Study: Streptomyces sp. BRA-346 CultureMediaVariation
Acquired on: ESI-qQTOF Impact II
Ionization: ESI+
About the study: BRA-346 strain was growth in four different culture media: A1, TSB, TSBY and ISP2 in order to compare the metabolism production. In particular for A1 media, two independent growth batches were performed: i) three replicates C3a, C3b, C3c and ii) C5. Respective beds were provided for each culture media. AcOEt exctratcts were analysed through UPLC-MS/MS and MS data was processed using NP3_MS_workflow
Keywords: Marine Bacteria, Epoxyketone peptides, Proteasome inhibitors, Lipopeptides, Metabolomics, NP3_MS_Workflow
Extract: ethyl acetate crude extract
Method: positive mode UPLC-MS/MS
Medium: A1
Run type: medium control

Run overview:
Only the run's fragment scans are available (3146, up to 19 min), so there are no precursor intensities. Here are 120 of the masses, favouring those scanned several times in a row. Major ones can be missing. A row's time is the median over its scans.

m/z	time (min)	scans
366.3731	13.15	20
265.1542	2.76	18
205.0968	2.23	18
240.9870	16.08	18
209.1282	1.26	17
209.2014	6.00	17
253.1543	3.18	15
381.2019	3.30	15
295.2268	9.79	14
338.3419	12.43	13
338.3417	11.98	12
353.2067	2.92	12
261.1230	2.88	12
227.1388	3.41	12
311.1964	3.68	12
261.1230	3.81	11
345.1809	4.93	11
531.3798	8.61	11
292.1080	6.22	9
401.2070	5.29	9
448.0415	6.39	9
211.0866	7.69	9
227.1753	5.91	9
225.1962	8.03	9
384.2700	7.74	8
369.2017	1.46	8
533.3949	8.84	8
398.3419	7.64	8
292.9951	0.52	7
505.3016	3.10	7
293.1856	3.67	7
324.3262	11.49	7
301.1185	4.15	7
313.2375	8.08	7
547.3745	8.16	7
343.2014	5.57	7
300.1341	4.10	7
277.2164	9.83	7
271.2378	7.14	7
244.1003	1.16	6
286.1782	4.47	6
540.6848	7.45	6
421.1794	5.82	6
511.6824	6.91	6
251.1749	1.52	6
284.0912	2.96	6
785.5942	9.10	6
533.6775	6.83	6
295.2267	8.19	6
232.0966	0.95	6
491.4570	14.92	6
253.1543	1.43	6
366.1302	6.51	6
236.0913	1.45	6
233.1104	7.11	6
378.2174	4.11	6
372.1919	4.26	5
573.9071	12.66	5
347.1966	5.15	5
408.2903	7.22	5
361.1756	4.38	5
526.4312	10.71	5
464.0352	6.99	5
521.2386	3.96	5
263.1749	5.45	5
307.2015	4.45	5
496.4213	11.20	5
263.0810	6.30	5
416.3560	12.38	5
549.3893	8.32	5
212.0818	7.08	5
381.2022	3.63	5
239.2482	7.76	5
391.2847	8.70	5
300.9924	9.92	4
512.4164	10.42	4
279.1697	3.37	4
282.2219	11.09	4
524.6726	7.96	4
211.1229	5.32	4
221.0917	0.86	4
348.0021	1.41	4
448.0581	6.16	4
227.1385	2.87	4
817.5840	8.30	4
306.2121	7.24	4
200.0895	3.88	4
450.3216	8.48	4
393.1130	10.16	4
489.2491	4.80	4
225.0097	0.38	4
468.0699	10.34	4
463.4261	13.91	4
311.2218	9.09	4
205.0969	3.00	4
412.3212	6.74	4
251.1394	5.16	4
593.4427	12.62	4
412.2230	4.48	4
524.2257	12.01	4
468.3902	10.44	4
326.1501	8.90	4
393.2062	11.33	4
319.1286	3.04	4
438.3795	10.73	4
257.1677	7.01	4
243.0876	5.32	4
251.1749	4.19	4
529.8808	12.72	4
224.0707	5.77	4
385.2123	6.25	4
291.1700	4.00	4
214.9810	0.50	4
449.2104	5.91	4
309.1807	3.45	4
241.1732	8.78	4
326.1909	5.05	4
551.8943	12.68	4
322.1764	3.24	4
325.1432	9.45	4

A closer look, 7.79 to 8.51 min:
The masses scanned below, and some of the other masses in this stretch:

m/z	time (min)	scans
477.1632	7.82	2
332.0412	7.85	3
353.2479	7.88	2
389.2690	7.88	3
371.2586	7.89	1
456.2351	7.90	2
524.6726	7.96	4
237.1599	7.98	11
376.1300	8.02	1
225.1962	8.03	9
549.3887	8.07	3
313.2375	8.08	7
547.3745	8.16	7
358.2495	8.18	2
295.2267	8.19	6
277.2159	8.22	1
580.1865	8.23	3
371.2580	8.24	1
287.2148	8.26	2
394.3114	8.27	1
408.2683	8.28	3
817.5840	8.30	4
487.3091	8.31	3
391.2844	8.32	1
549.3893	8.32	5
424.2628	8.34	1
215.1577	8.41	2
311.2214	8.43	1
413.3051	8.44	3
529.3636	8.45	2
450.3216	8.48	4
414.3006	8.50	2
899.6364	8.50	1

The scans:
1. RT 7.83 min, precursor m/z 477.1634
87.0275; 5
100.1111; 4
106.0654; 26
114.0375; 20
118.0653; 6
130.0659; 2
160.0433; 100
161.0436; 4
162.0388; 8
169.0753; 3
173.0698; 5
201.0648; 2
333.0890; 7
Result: Fragments with one fitting formula: 118.0653 C8H8N+, 106.0654 C7H8N+. No confident formula. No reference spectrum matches.

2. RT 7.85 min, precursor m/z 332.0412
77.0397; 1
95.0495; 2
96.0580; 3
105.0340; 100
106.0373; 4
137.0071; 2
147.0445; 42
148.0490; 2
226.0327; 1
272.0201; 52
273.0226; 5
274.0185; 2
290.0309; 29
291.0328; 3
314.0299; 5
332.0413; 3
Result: Losses from the precursor: C2H2O to 290.0309, C2H4O2 to 272.0201. No confident formula. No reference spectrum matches.

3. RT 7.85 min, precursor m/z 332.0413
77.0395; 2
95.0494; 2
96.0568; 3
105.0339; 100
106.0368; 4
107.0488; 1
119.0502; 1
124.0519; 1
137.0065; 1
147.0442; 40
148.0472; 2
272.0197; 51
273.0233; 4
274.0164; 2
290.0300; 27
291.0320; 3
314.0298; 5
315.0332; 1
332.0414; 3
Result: Tentative formulas, best first: C15H10NO8+ 0.78. The first would be C15H9NO8 as [M+H]+. Under C15H10NO8+: assigned ions: 314.0298 C15H8NO7+, 290.0300 C13H8NO7+, 147.0442 C9H7O2+, 105.0339 C7H5O+. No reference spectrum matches.

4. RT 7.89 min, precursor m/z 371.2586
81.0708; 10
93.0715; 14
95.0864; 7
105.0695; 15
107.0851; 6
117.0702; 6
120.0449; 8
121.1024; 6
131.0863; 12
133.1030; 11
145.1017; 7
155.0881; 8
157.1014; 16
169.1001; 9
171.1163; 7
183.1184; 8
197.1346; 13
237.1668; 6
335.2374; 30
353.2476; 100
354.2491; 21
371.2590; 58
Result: The ion is C24H35O3+. Estimated probability 1.00.
Peak formulas, by exact mass: 371.2590 = precursor; 353.2476 = C24H33O2+ (loss of H2O); 335.2374 = C24H31O+ (loss of 2 H2O); 183.1184 = C14H15+ (loss of C10H20O3); 157.1014 = C12H13+; 145.1017 = C11H13+; 131.0863 = C10H11+; 121.1024 = C9H13+; 117.0702 = C9H9+; 107.0851 = C8H11+; 105.0695 = C8H9+; 95.0864 = C7H11+; 81.0708 = C6H9+

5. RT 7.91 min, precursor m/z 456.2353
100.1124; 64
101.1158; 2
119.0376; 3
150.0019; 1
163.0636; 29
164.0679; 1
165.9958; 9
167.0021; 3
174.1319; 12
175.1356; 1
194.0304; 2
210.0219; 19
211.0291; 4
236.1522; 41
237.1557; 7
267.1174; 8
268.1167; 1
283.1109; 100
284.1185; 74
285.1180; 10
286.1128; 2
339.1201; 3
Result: Fragments with one fitting formula: 100.1124 C6H14N+. Tentative formulas, best first: C22H38N3O3S2+ 0.09. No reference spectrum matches.

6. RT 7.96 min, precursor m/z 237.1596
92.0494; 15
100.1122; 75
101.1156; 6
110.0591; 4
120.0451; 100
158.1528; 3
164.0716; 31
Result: Likely Procaine, CCN(CC)CCOC(=O)c1ccc(N)cc1 (C13H20N2O2, [M+H]+). Estimated probability 0.89. Likely class: Benzene and substituted derivatives.
Candidates for C13H20N2O2 [M+H]+, with the chance of each: Procaine, CCN(CC)CCOC(=O)c1ccc(N)cc1 (89%); Metabutethamine, CC(C)CNCCOC(=O)c1cccc(N)c1 (4%); not listed (7%)
Peak formulas, by exact mass: 164.0716 = C9H10NO2+ (loss of C4H11N); 120.0451 = C7H6NO+ (loss of C6H15NO); 100.1122 = C6H14N+ (loss of C7H7NO2); 92.0494 = C6H6N+ (loss of C7H15NO2)

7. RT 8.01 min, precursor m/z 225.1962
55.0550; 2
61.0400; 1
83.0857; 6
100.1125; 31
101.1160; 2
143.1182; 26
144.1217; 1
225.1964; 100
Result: C13H24N2O, seen as [M+H]+; assigned to Dicyclohexylurea, O=C(NC1CCCCC1)NC1CCCCC1. Estimated probability 0.96. Likely class: Organic carbonic acids and derivatives.
Candidates for C13H24N2O [M+H]+, with the chance of each: Dicyclohexylurea, O=C(NC1CCCCC1)NC1CCCCC1 (96%); not listed (4%)
Peak formulas, by exact mass: 225.1964 = precursor; 143.1182 = C7H15N2O+ (loss of C6H10); 100.1125 = C6H14N+ (loss of C7H11NO); 83.0857 = C6H11+ (loss of C7H14N2O); 55.0550 = C4H7+ (loss of C9H18N2O)

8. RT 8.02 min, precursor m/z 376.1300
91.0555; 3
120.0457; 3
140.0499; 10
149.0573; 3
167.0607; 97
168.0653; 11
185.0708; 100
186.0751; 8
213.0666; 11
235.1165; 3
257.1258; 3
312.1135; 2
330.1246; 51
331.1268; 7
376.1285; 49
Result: Ion C21H18N3O4+, likely [M+H]+ of C21H17N3O4; structure open. Estimated probability 0.97.
Candidates for C21H17N3O4 [M+H]+, with the chance of each: O=C(NC(Cc1ccc(O)cc1)C(=O)O)c1cc2c(cn1)[nH]c1ccccc12 (17%); O=C(NC(Cc1ccc(O)cc1)C(=O)O)c1nccc2c1[nH]c1ccccc12 (in silico) (16%); not listed (67%)
Peak formulas, by exact mass: 376.1285 = precursor; 330.1246 = C20H16N3O2+ (loss of CH2O2); 213.0666 = C12H9N2O2+ (loss of C9H9NO2); 185.0708 = C11H9N2O+ (loss of C10H9NO3); 167.0607 = C11H7N2+; 140.0499 = C10H6N+

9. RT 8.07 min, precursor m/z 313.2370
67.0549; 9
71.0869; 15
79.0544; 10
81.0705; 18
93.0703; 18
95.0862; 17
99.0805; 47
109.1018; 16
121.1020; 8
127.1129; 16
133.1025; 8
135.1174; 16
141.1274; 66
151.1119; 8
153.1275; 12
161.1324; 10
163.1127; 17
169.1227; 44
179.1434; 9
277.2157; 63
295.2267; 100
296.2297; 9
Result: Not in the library, but it fragments like FA 18:2;O offset by +15.9949 = +O. (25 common, 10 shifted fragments) Ion C18H33O4+, neutral C18H32O4. The link is tentative.
Peak formulas, by exact mass: 295.2267 = C18H31O3+ (loss of H2O); 277.2157 = C18H29O2+ (loss of 2 H2O); 179.1434 = C12H19O+ (loss of C6H14O3); 169.1227 = C10H17O2+ (loss of C8H16O2); 163.1127 = C11H15O+; 161.1324 = C12H17+; 153.1275 = C10H17O+ (loss of C8H16O3); 151.1119 = C10H15O+ (loss of C8H18O3); 135.1174 = C10H15+ (loss of C8H18O4); 133.1025 = C10H13+; 127.1129 = C8H15O+ (loss of C10H18O3); 121.1020 = C9H13+ (loss of C9H20O4); 109.1018 = C8H13+; 99.0805 = C6H11O+; 95.0862 = C7H11+; 93.0703 = C7H9+; 81.0705 = C6H9+; 79.0544 = C6H7+; 67.0549 = C5H7+

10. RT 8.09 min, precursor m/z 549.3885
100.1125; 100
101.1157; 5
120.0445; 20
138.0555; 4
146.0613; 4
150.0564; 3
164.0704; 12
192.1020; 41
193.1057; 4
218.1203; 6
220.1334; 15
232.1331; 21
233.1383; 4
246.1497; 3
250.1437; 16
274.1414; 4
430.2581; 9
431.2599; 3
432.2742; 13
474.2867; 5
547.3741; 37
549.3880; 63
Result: The ion is C31H53N2O6+. Estimated probability 0.93.
Peak formulas, by exact mass: 549.3880 = precursor; 432.2742 = C25H38NO5+ (loss of C6H15NO); 250.1437 = C14H20NO3+; 232.1331 = C14H18NO2+; 220.1334 = C13H18NO2+; 192.1020 = C11H14NO2+; 164.0704 = C9H10NO2+; 138.0555 = C7H8NO2+; 120.0445 = C7H6NO+; 100.1125 = C6H14N+

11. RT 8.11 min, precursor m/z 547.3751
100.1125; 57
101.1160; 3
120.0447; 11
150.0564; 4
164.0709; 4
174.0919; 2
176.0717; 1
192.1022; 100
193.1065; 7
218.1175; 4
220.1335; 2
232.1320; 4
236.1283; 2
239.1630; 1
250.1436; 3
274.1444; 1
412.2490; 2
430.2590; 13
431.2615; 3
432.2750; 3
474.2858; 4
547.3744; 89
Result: Best ion formula, uncertain: C31H51N2O6+. Estimated probability 0.53.
Peak formulas, by exact mass: 547.3744 = precursor; 430.2590 = C25H36NO5+ (loss of C6H15NO); 192.1022 = C11H14NO2+; 150.0564 = C8H8NO2+; 120.0447 = C7H6NO+; 100.1125 = C6H14N+

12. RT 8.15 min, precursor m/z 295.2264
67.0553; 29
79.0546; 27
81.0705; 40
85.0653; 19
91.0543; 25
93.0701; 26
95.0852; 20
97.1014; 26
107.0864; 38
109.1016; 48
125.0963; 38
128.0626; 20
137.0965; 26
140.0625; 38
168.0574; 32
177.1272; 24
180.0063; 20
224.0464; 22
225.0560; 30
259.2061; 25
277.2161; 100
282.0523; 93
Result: The ion is C18H31O3+. Estimated probability 0.99.
Peak formulas, by exact mass: 277.2161 = C18H29O2+ (loss of H2O); 259.2061 = C18H27O+ (loss of 2 H2O); 177.1272 = C12H17O+ (loss of C6H14O2); 137.0965 = C9H13O+ (loss of C9H18O2); 128.0626 = C10H8+•; 125.0963 = C8H13O+ (loss of C10H18O2); 109.1016 = C8H13+ (loss of C10H18O3); 107.0864 = C8H11+ (loss of C10H20O3); 97.1014 = C7H13+ (loss of C11H18O3); 95.0852 = C7H11+; 93.0701 = C7H9+; 91.0543 = C7H7+; 85.0653 = C5H9O+; 81.0705 = C6H9+; 79.0546 = C6H7+; 67.0553 = C5H7+

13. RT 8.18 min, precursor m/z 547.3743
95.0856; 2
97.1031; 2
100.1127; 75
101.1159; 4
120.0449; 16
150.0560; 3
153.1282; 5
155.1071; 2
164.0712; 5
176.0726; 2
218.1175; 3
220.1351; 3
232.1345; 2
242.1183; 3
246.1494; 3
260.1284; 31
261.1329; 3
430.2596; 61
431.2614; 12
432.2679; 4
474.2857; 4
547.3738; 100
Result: Best ion formula, uncertain: C31H51N2O6+. Estimated probability 0.84.
Peak formulas, by exact mass: 547.3738 = precursor; 474.2857 = C27H40NO6+ (loss of C4H11N); 430.2596 = C25H36NO5+ (loss of C6H15NO); 260.1284 = C15H18NO3+; 164.0712 = C9H10NO2+; 153.1282 = C10H17O+; 120.0449 = C7H6NO+; 100.1127 = C6H14N+

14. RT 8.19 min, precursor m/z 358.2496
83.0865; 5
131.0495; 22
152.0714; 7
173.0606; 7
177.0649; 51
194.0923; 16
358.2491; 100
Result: Fragments with one fitting formula: 152.0714 C8H10NO2+, 83.0865 C6H11+. No confident formula. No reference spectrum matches.

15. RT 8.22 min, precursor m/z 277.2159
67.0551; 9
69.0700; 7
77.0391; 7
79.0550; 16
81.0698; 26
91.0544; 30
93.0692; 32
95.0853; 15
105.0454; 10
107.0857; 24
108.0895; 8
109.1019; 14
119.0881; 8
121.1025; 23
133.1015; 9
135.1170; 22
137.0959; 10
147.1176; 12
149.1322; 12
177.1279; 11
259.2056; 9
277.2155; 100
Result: The ion is C18H29O2+. Estimated probability 1.00. Likely class: Fatty Acyls.
Peak formulas, by exact mass: 277.2155 = precursor; 259.2056 = C18H27O+ (loss of H2O); 177.1279 = C12H17O+ (loss of C6H12O); 149.1322 = C11H17+ (loss of C7H12O2); 147.1176 = C11H15+ (loss of C7H14O2); 137.0959 = C9H13O+ (loss of C9H16O); 135.1170 = C10H15+ (loss of C8H14O2); 133.1015 = C10H13+ (loss of C8H16O2); 121.1025 = C9H13+ (loss of C9H16O2); 109.1019 = C8H13+ (loss of C10H16O2); 107.0857 = C8H11+ (loss of C10H18O2); 95.0853 = C7H11+ (loss of C11H18O2); 91.0544 = C7H7+ (loss of C11H22O2); 81.0698 = C6H9+ (loss of C12H20O2); 79.0550 = C6H7+ (loss of C12H22O2); 77.0391 = C6H5+; 69.0700 = C5H9+; 67.0551 = C5H7+

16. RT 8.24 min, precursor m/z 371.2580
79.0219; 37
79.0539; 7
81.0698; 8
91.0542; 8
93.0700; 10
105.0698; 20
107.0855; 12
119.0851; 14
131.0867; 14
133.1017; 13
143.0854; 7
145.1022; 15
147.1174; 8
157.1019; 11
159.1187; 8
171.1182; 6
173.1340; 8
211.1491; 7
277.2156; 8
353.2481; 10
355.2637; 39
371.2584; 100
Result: Losses from the precursor: H2O to 353.2481. Fragments with one fitting formula: 173.1340 C13H17+, 171.1182 C13H15+, 157.1019 C12H13+, 147.1174 C11H15+, 145.1022 C11H13+, 143.0854 C11H11+, 133.1017 C10H13+, 131.0867 C10H11+, 119.0851 C9H11+, 107.0855 C8H11+, 105.0698 C8H9+, 93.0700 C7H9+, 91.0542 C7H7+, 81.0698 C6H9+, 79.0539 C6H7+. Often a marker: 91.0542 (benzyl or tropylium); isomers are possible. No confident formula. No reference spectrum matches.

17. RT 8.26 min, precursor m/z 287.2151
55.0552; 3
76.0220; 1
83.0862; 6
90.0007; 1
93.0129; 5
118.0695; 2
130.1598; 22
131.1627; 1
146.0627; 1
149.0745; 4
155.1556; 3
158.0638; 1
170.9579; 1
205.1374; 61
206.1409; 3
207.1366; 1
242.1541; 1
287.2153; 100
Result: Tentative formulas, best first: C15H31N2OS+ 0.84. The first would be C15H30N2OS as [M+H]+. Under C15H31N2OS+: assigned product ions: 205.1374 C9H21N2OS+, 155.1556 C9H19N2+, 149.0745 C5H13N2OS+, 130.1598 C8H20N+, 83.0862 C6H11+, 55.0552 C4H7+. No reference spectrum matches.

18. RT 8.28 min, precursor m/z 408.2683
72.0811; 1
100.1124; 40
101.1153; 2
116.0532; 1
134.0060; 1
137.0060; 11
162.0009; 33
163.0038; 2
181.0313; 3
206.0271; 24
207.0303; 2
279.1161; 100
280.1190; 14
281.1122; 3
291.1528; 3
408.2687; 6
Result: Tentative formulas, best first: C22H38N3O2S+ 0.64. The first would be C22H37N3O2S as [M+H]+. Under C22H38N3O2S+: fragments: 279.1161 C14H19N2O2S+, 206.0271 C10H8NO2S+, 137.0060 C7H5OS+, 100.1124 C6H14N+. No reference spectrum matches.

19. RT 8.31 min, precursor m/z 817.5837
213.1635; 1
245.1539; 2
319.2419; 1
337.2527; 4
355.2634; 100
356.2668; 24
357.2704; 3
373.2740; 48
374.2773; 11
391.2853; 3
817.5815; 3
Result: The ion is C48H81O10+. Estimated probability 1.00. Likely class: Steroids and steroid derivatives.
Peak formulas, by exact mass: 817.5815 = precursor; 373.2740 = C24H37O3+; 355.2634 = C24H35O2+

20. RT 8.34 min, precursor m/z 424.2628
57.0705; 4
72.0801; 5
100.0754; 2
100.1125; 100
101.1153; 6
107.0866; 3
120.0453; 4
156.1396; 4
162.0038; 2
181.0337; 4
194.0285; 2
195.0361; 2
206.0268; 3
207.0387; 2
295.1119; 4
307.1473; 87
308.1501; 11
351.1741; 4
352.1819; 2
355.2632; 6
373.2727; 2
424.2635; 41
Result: Fragments with one fitting formula: 100.1125 C6H14N+. Tentative formulas, best first: C22H38N3O3S+ 0.14. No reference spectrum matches.

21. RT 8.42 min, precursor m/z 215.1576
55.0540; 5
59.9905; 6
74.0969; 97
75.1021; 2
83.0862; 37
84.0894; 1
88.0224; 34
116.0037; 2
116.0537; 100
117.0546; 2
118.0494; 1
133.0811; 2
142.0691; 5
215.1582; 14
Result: Likely 3-cyclohexyl-1,1-diethylthiourea, CCN(CC)C(=S)NC1CCCCC1 (C11H22N2S, [M+H]+). Estimated probability 0.76. Likely class: Thioureas.
Candidates for C11H22N2S [M+H]+, with the chance of each: 3-cyclohexyl-1,1-diethylthiourea, CCN(CC)C(=S)NC1CCCCC1 (76%); not listed (24%)
Peak formulas, by exact mass: 215.1582 = precursor; 142.0691 = C7H12NS+ (loss of C4H11N); 116.0537 = C5H10NS+ (loss of C6H13N); 88.0224 = C3H6NS+ (loss of C8H17N); 83.0862 = C6H11+ (loss of C5H12N2S); 74.0969 = C4H12N+ (loss of C7H11NS); 59.9905 = CH2NS+ (loss of C10H21N); 55.0540 = C4H7+ (loss of C7H16N2S)

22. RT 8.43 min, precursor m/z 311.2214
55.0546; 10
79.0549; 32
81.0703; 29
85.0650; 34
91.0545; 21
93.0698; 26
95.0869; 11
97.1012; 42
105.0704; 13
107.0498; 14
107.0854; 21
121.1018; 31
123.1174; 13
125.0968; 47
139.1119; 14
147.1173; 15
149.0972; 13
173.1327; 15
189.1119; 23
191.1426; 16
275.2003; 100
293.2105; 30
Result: The ion is C18H31O4+. Estimated probability 1.00. Likely class: Fatty Acyls.
Peak formulas, by exact mass: 293.2105 = C18H29O3+ (loss of H2O); 275.2003 = C18H27O2+ (loss of 2 H2O); 189.1119 = C9H17O4+ (loss of C9H14); 149.0972 = C10H13O+ (loss of C8H18O3); 147.1173 = C11H15+ (loss of C7H16O4); 139.1119 = C9H15O+ (loss of C9H16O3); 125.0968 = C8H13O+ (loss of C10H18O3); 123.1174 = C9H15+ (loss of C9H16O4); 121.1018 = C9H13+ (loss of C9H18O4); 107.0854 = C8H11+; 107.0498 = C7H7O+; 105.0704 = C8H9+; 97.1012 = C7H13+; 93.0698 = C7H9+; 91.0545 = C7H7+; 85.0650 = C5H9O+; 81.0703 = C6H9+; 79.0549 = C6H7+; 55.0546 = C4H7+

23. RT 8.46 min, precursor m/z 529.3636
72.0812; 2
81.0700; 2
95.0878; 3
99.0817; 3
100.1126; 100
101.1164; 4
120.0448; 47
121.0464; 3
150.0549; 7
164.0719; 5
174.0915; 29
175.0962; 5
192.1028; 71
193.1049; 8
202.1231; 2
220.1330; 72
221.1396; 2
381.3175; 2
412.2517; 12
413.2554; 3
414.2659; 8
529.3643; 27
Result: Best ion formula, uncertain: C31H49N2O5+. Estimated probability 0.76.
Peak formulas, by exact mass: 529.3643 = precursor; 414.2659 = C25H36NO4+ (loss of C6H13NO); 220.1330 = C13H18NO2+; 192.1028 = C11H14NO2+; 174.0915 = C11H12NO+; 164.0719 = C9H10NO2+; 150.0549 = C8H8NO2+; 120.0448 = C7H6NO+; 100.1126 = C6H14N+

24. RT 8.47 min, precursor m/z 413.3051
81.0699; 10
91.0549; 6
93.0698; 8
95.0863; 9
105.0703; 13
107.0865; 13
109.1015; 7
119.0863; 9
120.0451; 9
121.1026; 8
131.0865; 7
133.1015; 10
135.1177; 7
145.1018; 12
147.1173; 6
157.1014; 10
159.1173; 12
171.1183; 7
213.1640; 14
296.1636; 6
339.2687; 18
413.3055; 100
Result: The ion is C27H41O3+. Estimated probability 0.96. Likely class: Steroids and steroid derivatives.
Candidates, with the chance of each: CC(CCC(=O)OCC(O)CO)C1CCC2C3CCC4CC(=O)CCC4(C)C3CCC12C as [M+H-2H2O]+ (in silico) (14%); COC(=O)CCC(C)C1CCC2C3CCC4CC(OC(C)=O)CCC4(C)C3CC(O)C12C as [M+H-2H2O]+ (6%); CC(CCC(=O)OCCCO)C1CCC2C3CCC4CC(=O)CCC4(C)C3CC(O)C12C as [M+H-2H2O]+ (in silico) (4%); Calcipotriol, C=C1C(=CC=C2CCCC3(C)C2CCC3C(C)C=CC(O)C2CC2)CC(O)CC1O as [M+H]+ (4%); CC(CC(=O)OCC=CCO)C1CCC2C3CCC4CC(O)CCC4(C)C3CC(O)C12C as [M+H-2H2O]+ (3%); not listed (69%)
Peak formulas, by exact mass: 413.3055 = precursor; 339.2687 = C24H35O+ (loss of C3H6O2); 213.1640 = C16H21+; 171.1183 = C13H15+; 159.1173 = C12H15+; 157.1014 = C12H13+; 147.1173 = C11H15+; 145.1018 = C11H13+; 135.1177 = C10H15+; 133.1015 = C10H13+; 131.0865 = C10H11+; 119.0863 = C9H11+; 109.1015 = C8H13+; 107.0865 = C8H11+; 105.0703 = C8H9+; 95.0863 = C7H11+; 93.0698 = C7H9+; 91.0549 = C7H7+; 81.0699 = C6H9+

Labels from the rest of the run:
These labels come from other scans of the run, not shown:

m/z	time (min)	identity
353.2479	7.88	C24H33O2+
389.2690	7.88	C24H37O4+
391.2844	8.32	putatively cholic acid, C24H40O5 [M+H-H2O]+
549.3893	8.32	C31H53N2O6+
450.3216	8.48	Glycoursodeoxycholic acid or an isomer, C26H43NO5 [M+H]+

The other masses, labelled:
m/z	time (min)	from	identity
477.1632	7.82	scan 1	unassigned
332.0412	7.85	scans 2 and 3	unassigned
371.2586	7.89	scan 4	C24H35O3+
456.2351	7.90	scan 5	unassigned
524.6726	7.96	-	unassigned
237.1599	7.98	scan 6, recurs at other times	likely Procaine, C13H20N2O2 [M+H]+ (perhaps background, or a peak's tail)
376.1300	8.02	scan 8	probably C21H17N3O4 [M+H]+
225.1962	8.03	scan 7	Dicyclohexylurea, C13H24N2O [M+H]+, usually a lab contaminant
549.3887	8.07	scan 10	C31H53N2O6+
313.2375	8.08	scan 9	C18H33O4+
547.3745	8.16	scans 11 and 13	tentatively C31H51N2O6+
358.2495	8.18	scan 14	unassigned
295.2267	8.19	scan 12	C18H31O3+
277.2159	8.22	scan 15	C18H29O2+
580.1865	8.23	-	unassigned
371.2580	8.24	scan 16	unassigned
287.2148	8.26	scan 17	unassigned
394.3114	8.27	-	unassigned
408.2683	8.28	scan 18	unassigned
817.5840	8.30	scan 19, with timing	probably [2M+H]+ of the molecule that gives 391.2844 (putatively cholic acid)
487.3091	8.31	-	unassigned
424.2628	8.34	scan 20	unassigned
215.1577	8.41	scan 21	likely 3-cyclohexyl-1,1-diethylthiourea, C11H22N2S [M+H]+, usually a lab contaminant
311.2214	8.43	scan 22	C18H31O4+
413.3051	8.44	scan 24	C27H41O3+
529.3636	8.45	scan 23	tentatively C31H49N2O5+
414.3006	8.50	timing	probably [M+H-2H2O]+ of the molecule that gives 450.3216 (Glycoursodeoxycholic acid or an isomer)
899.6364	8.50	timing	probably [2M+H]+ of the molecule that gives 450.3216 (Glycoursodeoxycholic acid or an isomer)

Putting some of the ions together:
- At 8.32 min, 2 masses probably come from one molecule, putatively cholic acid (C24H40O5): 391.2844 [M+H-H2O]+ and 817.5840 [2M+H]+.
- At 8.48 min, 3 masses probably come from one molecule, Glycoursodeoxycholic acid or an isomer (C26H43NO5): 450.3216 [M+H]+, 414.3006 [M+H-2H2O]+ and 899.6364 [2M+H]+.